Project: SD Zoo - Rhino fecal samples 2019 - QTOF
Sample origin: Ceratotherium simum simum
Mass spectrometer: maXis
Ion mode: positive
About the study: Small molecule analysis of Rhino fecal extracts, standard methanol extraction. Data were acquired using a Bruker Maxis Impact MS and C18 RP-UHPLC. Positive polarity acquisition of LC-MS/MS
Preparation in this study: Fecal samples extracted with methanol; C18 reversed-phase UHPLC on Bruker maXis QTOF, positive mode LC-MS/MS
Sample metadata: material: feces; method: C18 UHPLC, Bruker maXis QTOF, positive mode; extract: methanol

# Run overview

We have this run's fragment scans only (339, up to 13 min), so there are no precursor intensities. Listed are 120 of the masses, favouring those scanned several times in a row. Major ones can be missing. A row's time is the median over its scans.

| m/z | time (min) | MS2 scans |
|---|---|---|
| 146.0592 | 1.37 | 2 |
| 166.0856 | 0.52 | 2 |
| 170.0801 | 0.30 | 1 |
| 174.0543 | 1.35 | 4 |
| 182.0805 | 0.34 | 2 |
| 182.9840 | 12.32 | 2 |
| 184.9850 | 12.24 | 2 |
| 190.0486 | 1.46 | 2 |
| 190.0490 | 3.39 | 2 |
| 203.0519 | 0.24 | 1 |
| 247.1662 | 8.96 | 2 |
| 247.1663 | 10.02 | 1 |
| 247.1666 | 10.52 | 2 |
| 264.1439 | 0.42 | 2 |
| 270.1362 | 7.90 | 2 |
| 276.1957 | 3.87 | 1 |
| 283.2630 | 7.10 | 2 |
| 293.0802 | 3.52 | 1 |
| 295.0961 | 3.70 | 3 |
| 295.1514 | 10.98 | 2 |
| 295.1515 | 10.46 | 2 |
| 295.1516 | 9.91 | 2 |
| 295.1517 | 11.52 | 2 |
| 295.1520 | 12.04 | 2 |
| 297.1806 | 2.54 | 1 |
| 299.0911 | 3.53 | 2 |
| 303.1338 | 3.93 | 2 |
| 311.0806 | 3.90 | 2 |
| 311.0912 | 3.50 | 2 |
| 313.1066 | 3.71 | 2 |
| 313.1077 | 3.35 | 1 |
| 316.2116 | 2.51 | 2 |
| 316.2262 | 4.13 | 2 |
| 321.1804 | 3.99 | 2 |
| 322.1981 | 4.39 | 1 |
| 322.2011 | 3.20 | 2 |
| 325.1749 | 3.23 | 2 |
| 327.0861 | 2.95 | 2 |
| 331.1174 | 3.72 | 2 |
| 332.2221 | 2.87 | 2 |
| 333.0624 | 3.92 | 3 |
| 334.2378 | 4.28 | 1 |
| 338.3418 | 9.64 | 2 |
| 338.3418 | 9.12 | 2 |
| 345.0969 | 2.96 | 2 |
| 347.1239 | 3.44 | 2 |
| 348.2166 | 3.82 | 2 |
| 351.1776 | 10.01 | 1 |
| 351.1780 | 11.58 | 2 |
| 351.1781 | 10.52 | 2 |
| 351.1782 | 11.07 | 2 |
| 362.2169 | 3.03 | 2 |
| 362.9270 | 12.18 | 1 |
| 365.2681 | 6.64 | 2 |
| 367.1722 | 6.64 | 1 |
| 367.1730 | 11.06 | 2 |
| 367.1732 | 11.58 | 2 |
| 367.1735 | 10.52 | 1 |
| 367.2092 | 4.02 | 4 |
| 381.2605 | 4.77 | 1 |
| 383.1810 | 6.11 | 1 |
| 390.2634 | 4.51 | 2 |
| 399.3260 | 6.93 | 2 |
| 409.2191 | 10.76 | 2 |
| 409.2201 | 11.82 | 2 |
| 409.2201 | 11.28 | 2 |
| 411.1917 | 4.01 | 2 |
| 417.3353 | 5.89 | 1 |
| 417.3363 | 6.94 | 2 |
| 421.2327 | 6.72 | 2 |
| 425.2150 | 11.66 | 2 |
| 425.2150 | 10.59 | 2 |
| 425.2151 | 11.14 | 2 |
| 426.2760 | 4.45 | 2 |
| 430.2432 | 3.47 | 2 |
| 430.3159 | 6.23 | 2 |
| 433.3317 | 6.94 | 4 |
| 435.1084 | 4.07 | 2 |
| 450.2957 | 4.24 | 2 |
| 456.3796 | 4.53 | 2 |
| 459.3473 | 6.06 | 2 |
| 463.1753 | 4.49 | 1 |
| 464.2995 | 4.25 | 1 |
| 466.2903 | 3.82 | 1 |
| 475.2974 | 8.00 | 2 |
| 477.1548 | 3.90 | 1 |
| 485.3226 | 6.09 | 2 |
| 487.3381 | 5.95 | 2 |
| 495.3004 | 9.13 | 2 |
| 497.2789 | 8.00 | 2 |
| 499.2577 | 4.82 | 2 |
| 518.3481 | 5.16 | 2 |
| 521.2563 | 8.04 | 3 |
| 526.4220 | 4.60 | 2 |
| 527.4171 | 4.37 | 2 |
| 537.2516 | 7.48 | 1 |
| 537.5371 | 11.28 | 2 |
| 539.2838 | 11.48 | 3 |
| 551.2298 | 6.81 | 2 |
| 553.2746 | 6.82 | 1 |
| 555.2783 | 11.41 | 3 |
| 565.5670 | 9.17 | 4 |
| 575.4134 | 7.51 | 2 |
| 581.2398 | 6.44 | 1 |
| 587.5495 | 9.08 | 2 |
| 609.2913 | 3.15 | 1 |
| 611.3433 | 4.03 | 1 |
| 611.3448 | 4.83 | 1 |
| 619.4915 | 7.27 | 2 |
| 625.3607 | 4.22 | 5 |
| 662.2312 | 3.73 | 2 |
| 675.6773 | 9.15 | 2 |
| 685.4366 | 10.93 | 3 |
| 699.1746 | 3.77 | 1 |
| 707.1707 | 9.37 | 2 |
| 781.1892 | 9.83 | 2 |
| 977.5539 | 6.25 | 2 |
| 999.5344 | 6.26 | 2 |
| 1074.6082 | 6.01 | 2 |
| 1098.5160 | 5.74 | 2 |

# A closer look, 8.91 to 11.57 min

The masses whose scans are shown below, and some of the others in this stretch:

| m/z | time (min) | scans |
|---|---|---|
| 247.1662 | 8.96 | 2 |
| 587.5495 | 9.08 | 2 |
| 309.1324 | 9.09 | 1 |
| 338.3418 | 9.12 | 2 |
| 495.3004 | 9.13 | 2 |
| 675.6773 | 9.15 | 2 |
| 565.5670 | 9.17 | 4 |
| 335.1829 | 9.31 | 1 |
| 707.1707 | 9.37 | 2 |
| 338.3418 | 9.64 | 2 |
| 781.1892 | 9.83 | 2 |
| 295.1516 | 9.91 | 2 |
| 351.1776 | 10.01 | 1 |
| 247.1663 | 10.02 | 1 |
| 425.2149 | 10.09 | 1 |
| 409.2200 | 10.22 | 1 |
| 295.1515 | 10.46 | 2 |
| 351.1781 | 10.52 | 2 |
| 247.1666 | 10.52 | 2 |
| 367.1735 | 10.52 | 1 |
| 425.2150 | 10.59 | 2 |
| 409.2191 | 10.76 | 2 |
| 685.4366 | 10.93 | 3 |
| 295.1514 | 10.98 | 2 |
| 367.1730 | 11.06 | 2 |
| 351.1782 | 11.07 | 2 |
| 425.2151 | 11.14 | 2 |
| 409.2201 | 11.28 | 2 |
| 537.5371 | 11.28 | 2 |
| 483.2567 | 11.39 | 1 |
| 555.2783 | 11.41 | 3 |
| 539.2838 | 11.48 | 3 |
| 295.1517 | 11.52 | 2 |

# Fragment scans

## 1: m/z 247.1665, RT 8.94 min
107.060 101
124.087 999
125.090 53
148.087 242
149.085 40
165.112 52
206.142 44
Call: Tentative composition C12H19N6+.
Peak formulas, by exact mass:
- 165.112: C8H13N4+ loss of C4H6N2
- 148.087: C8H10N3+ loss of C4H9N3
- 124.087: C6H10N3+ loss of C6H9N3
- 107.060: C6H7N2+ loss of C6H12N4

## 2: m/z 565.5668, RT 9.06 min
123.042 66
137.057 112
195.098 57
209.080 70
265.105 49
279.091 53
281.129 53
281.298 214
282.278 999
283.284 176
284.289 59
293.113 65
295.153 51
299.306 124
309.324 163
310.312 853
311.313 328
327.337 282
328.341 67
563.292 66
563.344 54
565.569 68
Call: [M+H]+ of C36H72N2O2; probably N-[2-(hexadecanoylamino)ethyl]octadecanamide, CCCCCCCCCCCCCCCCCC(=O)NCCNC(=O)CCCCCCCCCCCCCCC or a near isomer.

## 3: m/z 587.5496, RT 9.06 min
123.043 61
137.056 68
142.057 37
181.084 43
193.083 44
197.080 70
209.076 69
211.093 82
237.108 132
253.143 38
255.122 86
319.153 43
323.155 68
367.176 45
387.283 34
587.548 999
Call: Tentative composition C36H72N2NaO2+. This ion alone may not settle the call.

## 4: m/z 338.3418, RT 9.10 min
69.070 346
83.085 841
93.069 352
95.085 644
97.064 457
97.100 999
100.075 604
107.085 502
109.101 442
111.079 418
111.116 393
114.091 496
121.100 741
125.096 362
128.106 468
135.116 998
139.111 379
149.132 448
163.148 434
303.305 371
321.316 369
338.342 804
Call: Composition C22H44NO+; not identified further. Class: Fatty Acyls.
Peak formulas, by exact mass:
- 338.342: C22H44NO+ precursor
- 303.305: C22H39+ loss of H2O + NH3
- 163.148: C12H19+
- 149.132: C11H17+
- 139.111: C9H15O+ loss of C13H29N
- 135.116: C10H15+
- 128.106: C7H14NO+
- 125.096: C8H13O+
- 121.100: C9H13+
- 114.091: C6H12NO+
- 111.116: C8H15+
- 111.079: C7H11O+
- 109.101: C8H13+
- 107.085: C8H11+
- 100.075: C5H10NO+
- 97.100: C7H13+
- 97.064: C6H9O+
- 95.085: C7H11+
- 93.069: C7H9+
- 83.085: C6H11+
- 69.070: C5H9+

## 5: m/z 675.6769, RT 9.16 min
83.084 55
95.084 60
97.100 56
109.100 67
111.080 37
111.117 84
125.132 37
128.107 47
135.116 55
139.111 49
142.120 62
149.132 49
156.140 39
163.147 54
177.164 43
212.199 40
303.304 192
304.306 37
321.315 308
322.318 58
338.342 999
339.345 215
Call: Composition C44H87N2O2+; not identified further. Class: Fatty Acyls.
Peak formulas, by exact mass:
- 338.342: C22H44NO+
- 321.315: C22H41O+
- 303.304: C22H39+
- 177.164: C13H21+
- 163.147: C12H19+
- 149.132: C11H17+
- 139.111: C9H15O+
- 135.116: C10H15+
- 128.107: C7H14NO+
- 111.117: C8H15+
- 109.100: C8H13+
- 97.100: C7H13+
- 95.084: C7H11+
- 83.084: C6H11+

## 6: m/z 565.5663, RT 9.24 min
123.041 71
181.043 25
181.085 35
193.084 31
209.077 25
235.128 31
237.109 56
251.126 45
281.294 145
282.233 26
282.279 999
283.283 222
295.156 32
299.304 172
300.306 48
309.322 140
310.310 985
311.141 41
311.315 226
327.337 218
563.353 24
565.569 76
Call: [M+H]+ of C36H72N2O2; probably N-[2-(hexadecanoylamino)ethyl]octadecanamide, CCCCCCCCCCCCCCCCCC(=O)NCCNC(=O)CCCCCCCCCCCCCCC or a near isomer.
Peak formulas, by exact mass:
- 565.569: C36H73N2O2+ precursor
- 327.337: C20H43N2O+
- 310.310: C20H40NO+
- 309.322: C20H41N2+
- 299.304: C18H39N2O+
- 282.279: C18H36NO+
- 281.294: C18H37N2+

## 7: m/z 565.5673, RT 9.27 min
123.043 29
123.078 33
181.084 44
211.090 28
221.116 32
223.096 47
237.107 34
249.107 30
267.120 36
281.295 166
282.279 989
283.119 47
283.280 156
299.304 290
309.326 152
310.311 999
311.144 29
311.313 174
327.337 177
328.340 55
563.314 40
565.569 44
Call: Composition C36H73N2O2+; not identified further.
Peak formulas, by exact mass:
- 565.569: C36H73N2O2+ precursor
- 327.337: C20H43N2O+
- 309.326: C20H41N2+
- 299.304: C18H39N2O+
- 282.279: C18H36NO+
- 281.295: C18H37N2+

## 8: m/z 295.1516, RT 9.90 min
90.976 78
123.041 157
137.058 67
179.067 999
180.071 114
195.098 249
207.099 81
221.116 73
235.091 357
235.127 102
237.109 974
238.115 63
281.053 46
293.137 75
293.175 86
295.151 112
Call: Tentative composition C14H24NaO5+.
Peak formulas, by exact mass:
- 295.151: C14H24NaO5+ precursor
- 235.091: C11H16NaO4+ loss of C3H8O
- 221.116: C13H17O3+
- 195.098: C9H16NaO3+ loss of C5H8O2
- 179.067: C8H12NaO3+ loss of C6H12O2
- 123.041: C5H8NaO2+ loss of C9H16O3
Structure candidates for C14H24O5 [M+Na]+, most likely first:
- 1,2-bis[(4S)-2,2-dimethyl-1,3-dioxolan-4-yl]but-3-en-2-ol, C=CC(O)(CC1COC(C)(C)O1)C1COC(C)(C)O1, p=0.16
- other, p=0.84

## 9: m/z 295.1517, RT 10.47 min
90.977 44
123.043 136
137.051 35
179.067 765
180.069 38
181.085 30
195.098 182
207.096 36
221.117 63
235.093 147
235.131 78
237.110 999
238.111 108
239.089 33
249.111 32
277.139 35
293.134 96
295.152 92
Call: Tentative composition C14H24NaO5+.
Peak formulas, by exact mass:
- 295.152: C14H24NaO5+ precursor
- 235.131: C14H19O3+
- 235.093: C11H16NaO4+ loss of C3H8O
- 221.117: C13H17O3+
- 195.098: C9H16NaO3+ loss of C5H8O2
- 179.067: C8H12NaO3+ loss of C6H12O2
- 123.043: C7H7O2+
Structure candidates for C14H24O5 [M+Na]+, most likely first:
- 1,2-bis[(4S)-2,2-dimethyl-1,3-dioxolan-4-yl]but-3-en-2-ol, C=CC(O)(CC1COC(C)(C)O1)C1COC(C)(C)O1, p=0.16
- other, p=0.84

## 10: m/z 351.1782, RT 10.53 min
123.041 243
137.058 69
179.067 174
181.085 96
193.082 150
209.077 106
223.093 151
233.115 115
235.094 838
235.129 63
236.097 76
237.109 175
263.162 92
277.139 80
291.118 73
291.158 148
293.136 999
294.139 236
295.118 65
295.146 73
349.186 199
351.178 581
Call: Ion C17H28NaO6+, likely [M+Na]+ of C17H28O6; structure open.
Peak formulas, by exact mass:
- 351.178: C17H28NaO6+ precursor
- 291.158: C17H23O4+
- 291.118: C14H20NaO5+ loss of C3H8O
- 277.139: C14H22NaO4+ loss of C3H6O2
- 235.129: C12H20NaO3+ loss of C5H8O3
- 235.094: C11H16NaO4+ loss of C6H12O2
- 223.093: C10H16NaO4+ loss of C7H12O2
- 209.077: C9H14NaO4+ loss of C8H14O2
- 193.082: C9H14NaO3+ loss of C8H14O3
- 181.085: C10H13O3+ loss of C7H15NaO3
- 179.067: C8H12NaO3+ loss of C9H16O3
- 137.058: C8H9O2+
- 123.041: C5H8NaO2+

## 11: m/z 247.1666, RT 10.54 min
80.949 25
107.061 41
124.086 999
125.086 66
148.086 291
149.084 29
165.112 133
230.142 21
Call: Tentative composition C12H19N6+.
Peak formulas, by exact mass:
- 165.112: C8H13N4+ loss of C4H6N2
- 148.086: C8H10N3+ loss of C4H9N3
- 124.086: C6H10N3+ loss of C6H9N3
- 107.061: C6H7N2+ loss of C6H12N4

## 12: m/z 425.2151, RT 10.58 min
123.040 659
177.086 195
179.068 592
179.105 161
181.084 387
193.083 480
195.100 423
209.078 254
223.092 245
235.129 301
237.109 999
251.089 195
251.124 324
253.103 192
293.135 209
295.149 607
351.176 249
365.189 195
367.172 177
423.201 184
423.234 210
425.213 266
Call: Ion C20H34NaO8+, likely [M+Na]+ of C20H34O8; structure open.
Peak formulas, by exact mass:
- 425.213: C20H34NaO8+ precursor
- 365.189: C18H30NaO6+ loss of C2H4O2
- 295.149: C14H24NaO5+ loss of C6H10O3
- 293.135: C14H22NaO5+ loss of C6H12O3
- 251.089: C11H16NaO5+ loss of C9H18O3
- 235.129: C12H20NaO3+ loss of C8H14O5
- 223.092: C10H16NaO4+
- 209.078: C9H14NaO4+
- 193.083: C9H14NaO3+
- 179.105: C11H15O2+
- 177.086: C9H14NaO2+
- 123.040: C5H8NaO2+

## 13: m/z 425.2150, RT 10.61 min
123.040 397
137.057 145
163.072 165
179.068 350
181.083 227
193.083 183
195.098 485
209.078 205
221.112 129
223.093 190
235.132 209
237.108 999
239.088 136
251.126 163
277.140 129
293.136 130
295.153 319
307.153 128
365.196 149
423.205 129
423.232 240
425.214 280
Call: Ion C20H34NaO8+, likely [M+Na]+ of C20H34O8; structure open.
Peak formulas, by exact mass:
- 425.214: C20H34NaO8+ precursor
- 365.196: C20H29O6+
- 307.153: C17H23O5+
- 295.153: C16H23O5+
- 293.136: C14H22NaO5+ loss of C6H12O3
- 277.140: C14H22NaO4+ loss of C6H12O4
- 251.126: C14H19O4+
- 239.088: C10H16NaO5+ loss of C10H18O3
- 237.108: C11H18NaO4+ loss of C9H16O4
- 235.132: C14H19O3+
- 223.093: C10H16NaO4+
- 221.112: C11H18NaO3+
- 209.078: C9H14NaO4+
- 195.098: C9H16NaO3+
- 193.083: C9H14NaO3+
- 181.083: C8H14NaO3+
- 163.072: C8H12NaO2+
- 137.057: C6H10NaO2+
- 123.040: C5H8NaO2+

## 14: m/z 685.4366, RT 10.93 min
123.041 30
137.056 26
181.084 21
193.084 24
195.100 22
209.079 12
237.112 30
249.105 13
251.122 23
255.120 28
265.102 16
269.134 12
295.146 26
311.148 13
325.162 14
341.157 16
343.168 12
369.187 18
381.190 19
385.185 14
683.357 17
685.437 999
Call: Tentative composition C42H63NaO4P+. This ion alone may not settle the call.

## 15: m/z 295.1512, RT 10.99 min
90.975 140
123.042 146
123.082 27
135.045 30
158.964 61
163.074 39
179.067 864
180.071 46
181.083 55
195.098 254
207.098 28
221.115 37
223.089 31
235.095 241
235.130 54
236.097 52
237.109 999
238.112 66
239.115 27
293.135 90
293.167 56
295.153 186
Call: Tentative composition C14H24NaO5+.
Peak formulas, by exact mass:
- 295.153: C14H24NaO5+ precursor
- 195.098: C9H16NaO3+ loss of C5H8O2
- 181.083: C8H14NaO3+ loss of C6H10O2
- 179.067: C8H12NaO3+ loss of C6H12O2
- 123.042: C5H8NaO2+ loss of C9H16O3
Structure candidates for C14H24O5 [M+Na]+, most likely first:
- 1,2-bis[(4S)-2,2-dimethyl-1,3-dioxolan-4-yl]but-3-en-2-ol, C=CC(O)(CC1COC(C)(C)O1)C1COC(C)(C)O1, p=0.16
- other, p=0.84

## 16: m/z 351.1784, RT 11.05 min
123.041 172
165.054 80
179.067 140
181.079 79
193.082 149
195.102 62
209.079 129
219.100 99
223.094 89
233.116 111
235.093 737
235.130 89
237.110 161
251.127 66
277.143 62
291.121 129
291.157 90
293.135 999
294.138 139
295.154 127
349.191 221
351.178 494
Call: Ion C17H28NaO6+, likely [M+Na]+ of C17H28O6; structure open.
Peak formulas, by exact mass:
- 351.178: C17H28NaO6+ precursor
- 295.154: C16H23O5+
- 291.121: C14H20NaO5+ loss of C3H8O
- 277.143: C16H21O4+
- 251.127: C14H19O4+
- 235.093: C11H16NaO4+ loss of C6H12O2
- 233.116: C14H17O3+
- 195.102: C11H15O3+ loss of C6H13NaO3
- 193.082: C9H14NaO3+ loss of C8H14O3
- 179.067: C8H12NaO3+ loss of C9H16O3
- 165.054: C9H9O3+
- 123.041: C5H8NaO2+

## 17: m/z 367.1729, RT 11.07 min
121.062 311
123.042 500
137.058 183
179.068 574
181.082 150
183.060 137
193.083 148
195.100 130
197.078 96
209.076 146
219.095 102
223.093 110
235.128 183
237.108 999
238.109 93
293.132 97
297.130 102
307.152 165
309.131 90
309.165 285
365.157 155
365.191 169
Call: Ion C17H28NaO7+, likely [M+Na]+ of C17H28O7; structure open. This scan alone may not settle the call.
Peak formulas, by exact mass:
- 309.165: C15H26NaO5+ loss of C2H2O2
- 237.108: C11H18NaO4+ loss of C6H10O3
- 235.128: C12H20NaO3+ loss of C5H8O4
- 223.093: C10H16NaO4+ loss of C7H12O3
- 209.076: C9H14NaO4+ loss of C8H14O3
- 197.078: C8H14NaO4+ loss of C9H14O3
- 193.083: C9H14NaO3+ loss of C8H14O4
- 181.082: C8H14NaO3+ loss of C9H14O4
- 123.042: C5H8NaO2+
- 121.062: C6H10NaO+

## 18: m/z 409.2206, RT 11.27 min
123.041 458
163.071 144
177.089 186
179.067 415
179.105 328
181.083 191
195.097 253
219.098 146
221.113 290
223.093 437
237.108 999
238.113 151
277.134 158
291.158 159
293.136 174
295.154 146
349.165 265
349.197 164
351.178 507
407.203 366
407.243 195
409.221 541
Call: [M+H]+ of C23H28N4O3; best candidate, uncertain: CN(c1ccc(C=CCC(NC(=O)C2CCCCC2)C(=O)O)cc1)c1ncccn1. This scan alone may not settle the call.
Peak formulas, by exact mass:
- 409.221: C23H29N4O3+ precursor
- 351.178: C20H23N4O2+ loss of C3H6O
- 349.165: C20H21N4O2+ loss of C3H8O
- 295.154: C17H19N4O+ loss of C6H10O2
- 293.136: C17H17N4O+ loss of C6H12O2
- 291.158: C18H19N4+ loss of C5H10O3
- 277.134: C18H17N2O+ loss of C5H12N2O2
- 179.105: C11H15O2+
- 177.089: C11H13O2+
Structure candidates for C23H28N4O3 [M+H]+, most likely first:
- CN(c1ccc(C=CCC(NC(=O)C2CCCCC2)C(=O)O)cc1)c1ncccn1, p=0.52
- other, p=0.48

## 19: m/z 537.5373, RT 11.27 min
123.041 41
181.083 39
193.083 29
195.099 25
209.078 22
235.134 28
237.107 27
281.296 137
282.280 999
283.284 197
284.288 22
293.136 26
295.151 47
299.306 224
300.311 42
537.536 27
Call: Tentative composition C34H69N2O2+. This scan alone may not settle the call.

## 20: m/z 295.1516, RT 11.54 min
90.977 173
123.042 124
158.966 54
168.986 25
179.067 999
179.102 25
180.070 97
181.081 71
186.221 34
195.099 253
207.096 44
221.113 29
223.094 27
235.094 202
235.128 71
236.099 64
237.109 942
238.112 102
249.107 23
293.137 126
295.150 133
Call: Tentative composition C14H24NaO5+.
Peak formulas, by exact mass:
- 295.150: C14H24NaO5+ precursor
- 235.128: C12H20NaO3+ loss of C2H4O2
- 235.094: C11H16NaO4+ loss of C3H8O
- 179.067: C8H12NaO3+ loss of C6H12O2
- 123.042: C5H8NaO2+ loss of C9H16O3
Structure candidates for C14H24O5 [M+Na]+, most likely first:
- 1,2-bis[(4S)-2,2-dimethyl-1,3-dioxolan-4-yl]but-3-en-2-ol, C=CC(O)(CC1COC(C)(C)O1)C1COC(C)(C)O1, p=0.16
- other, p=0.84

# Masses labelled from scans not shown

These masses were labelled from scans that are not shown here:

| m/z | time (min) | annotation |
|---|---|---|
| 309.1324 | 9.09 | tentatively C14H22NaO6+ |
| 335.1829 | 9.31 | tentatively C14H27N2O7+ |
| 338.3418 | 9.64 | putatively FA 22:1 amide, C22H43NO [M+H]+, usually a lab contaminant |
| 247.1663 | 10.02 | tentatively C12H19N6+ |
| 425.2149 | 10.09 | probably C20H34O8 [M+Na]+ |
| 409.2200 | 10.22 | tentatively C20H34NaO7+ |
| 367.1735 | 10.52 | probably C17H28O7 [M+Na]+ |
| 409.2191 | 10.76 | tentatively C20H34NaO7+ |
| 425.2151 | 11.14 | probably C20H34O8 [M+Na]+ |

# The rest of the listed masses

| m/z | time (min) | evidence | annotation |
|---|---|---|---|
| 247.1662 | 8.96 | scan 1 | tentatively C12H19N6+ |
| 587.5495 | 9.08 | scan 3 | tentatively C36H72N2NaO2+ |
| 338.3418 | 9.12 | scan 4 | C22H44NO+ |
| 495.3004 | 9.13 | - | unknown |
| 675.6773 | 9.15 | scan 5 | C44H87N2O2+ |
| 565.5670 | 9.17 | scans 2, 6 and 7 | likely N-[2-(hexadecanoylamino)ethyl]octadecanamide or an isomer, C36H72N2O2 [M+H]+, usually a lab contaminant |
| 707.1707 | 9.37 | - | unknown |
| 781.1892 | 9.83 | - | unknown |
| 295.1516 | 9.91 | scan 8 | tentatively C14H24NaO5+ |
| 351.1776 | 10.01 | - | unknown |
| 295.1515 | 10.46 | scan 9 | tentatively C14H24NaO5+ |
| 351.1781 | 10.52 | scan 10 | probably C17H28O6 [M+Na]+ |
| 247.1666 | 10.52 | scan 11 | tentatively C12H19N6+ |
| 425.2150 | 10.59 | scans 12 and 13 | probably C20H34O8 [M+Na]+ |
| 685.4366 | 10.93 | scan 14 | tentatively C42H63NaO4P+ |
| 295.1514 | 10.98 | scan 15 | tentatively C14H24NaO5+ |
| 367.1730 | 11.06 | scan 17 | probably C17H28O7 [M+Na]+ |
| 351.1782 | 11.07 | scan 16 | probably C17H28O6 [M+Na]+ |
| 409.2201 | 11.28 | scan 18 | tentatively CN(c1ccc(C=CCC(NC(=O)C2CCCCC2)C(=O)O)cc1)c1ncccn1, C23H28N4O3 [M+H]+ |
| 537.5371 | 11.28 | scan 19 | tentatively C34H69N2O2+ |
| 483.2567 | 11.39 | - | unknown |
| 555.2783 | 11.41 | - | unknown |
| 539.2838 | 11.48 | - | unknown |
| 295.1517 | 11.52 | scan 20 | tentatively C14H24NaO5+ |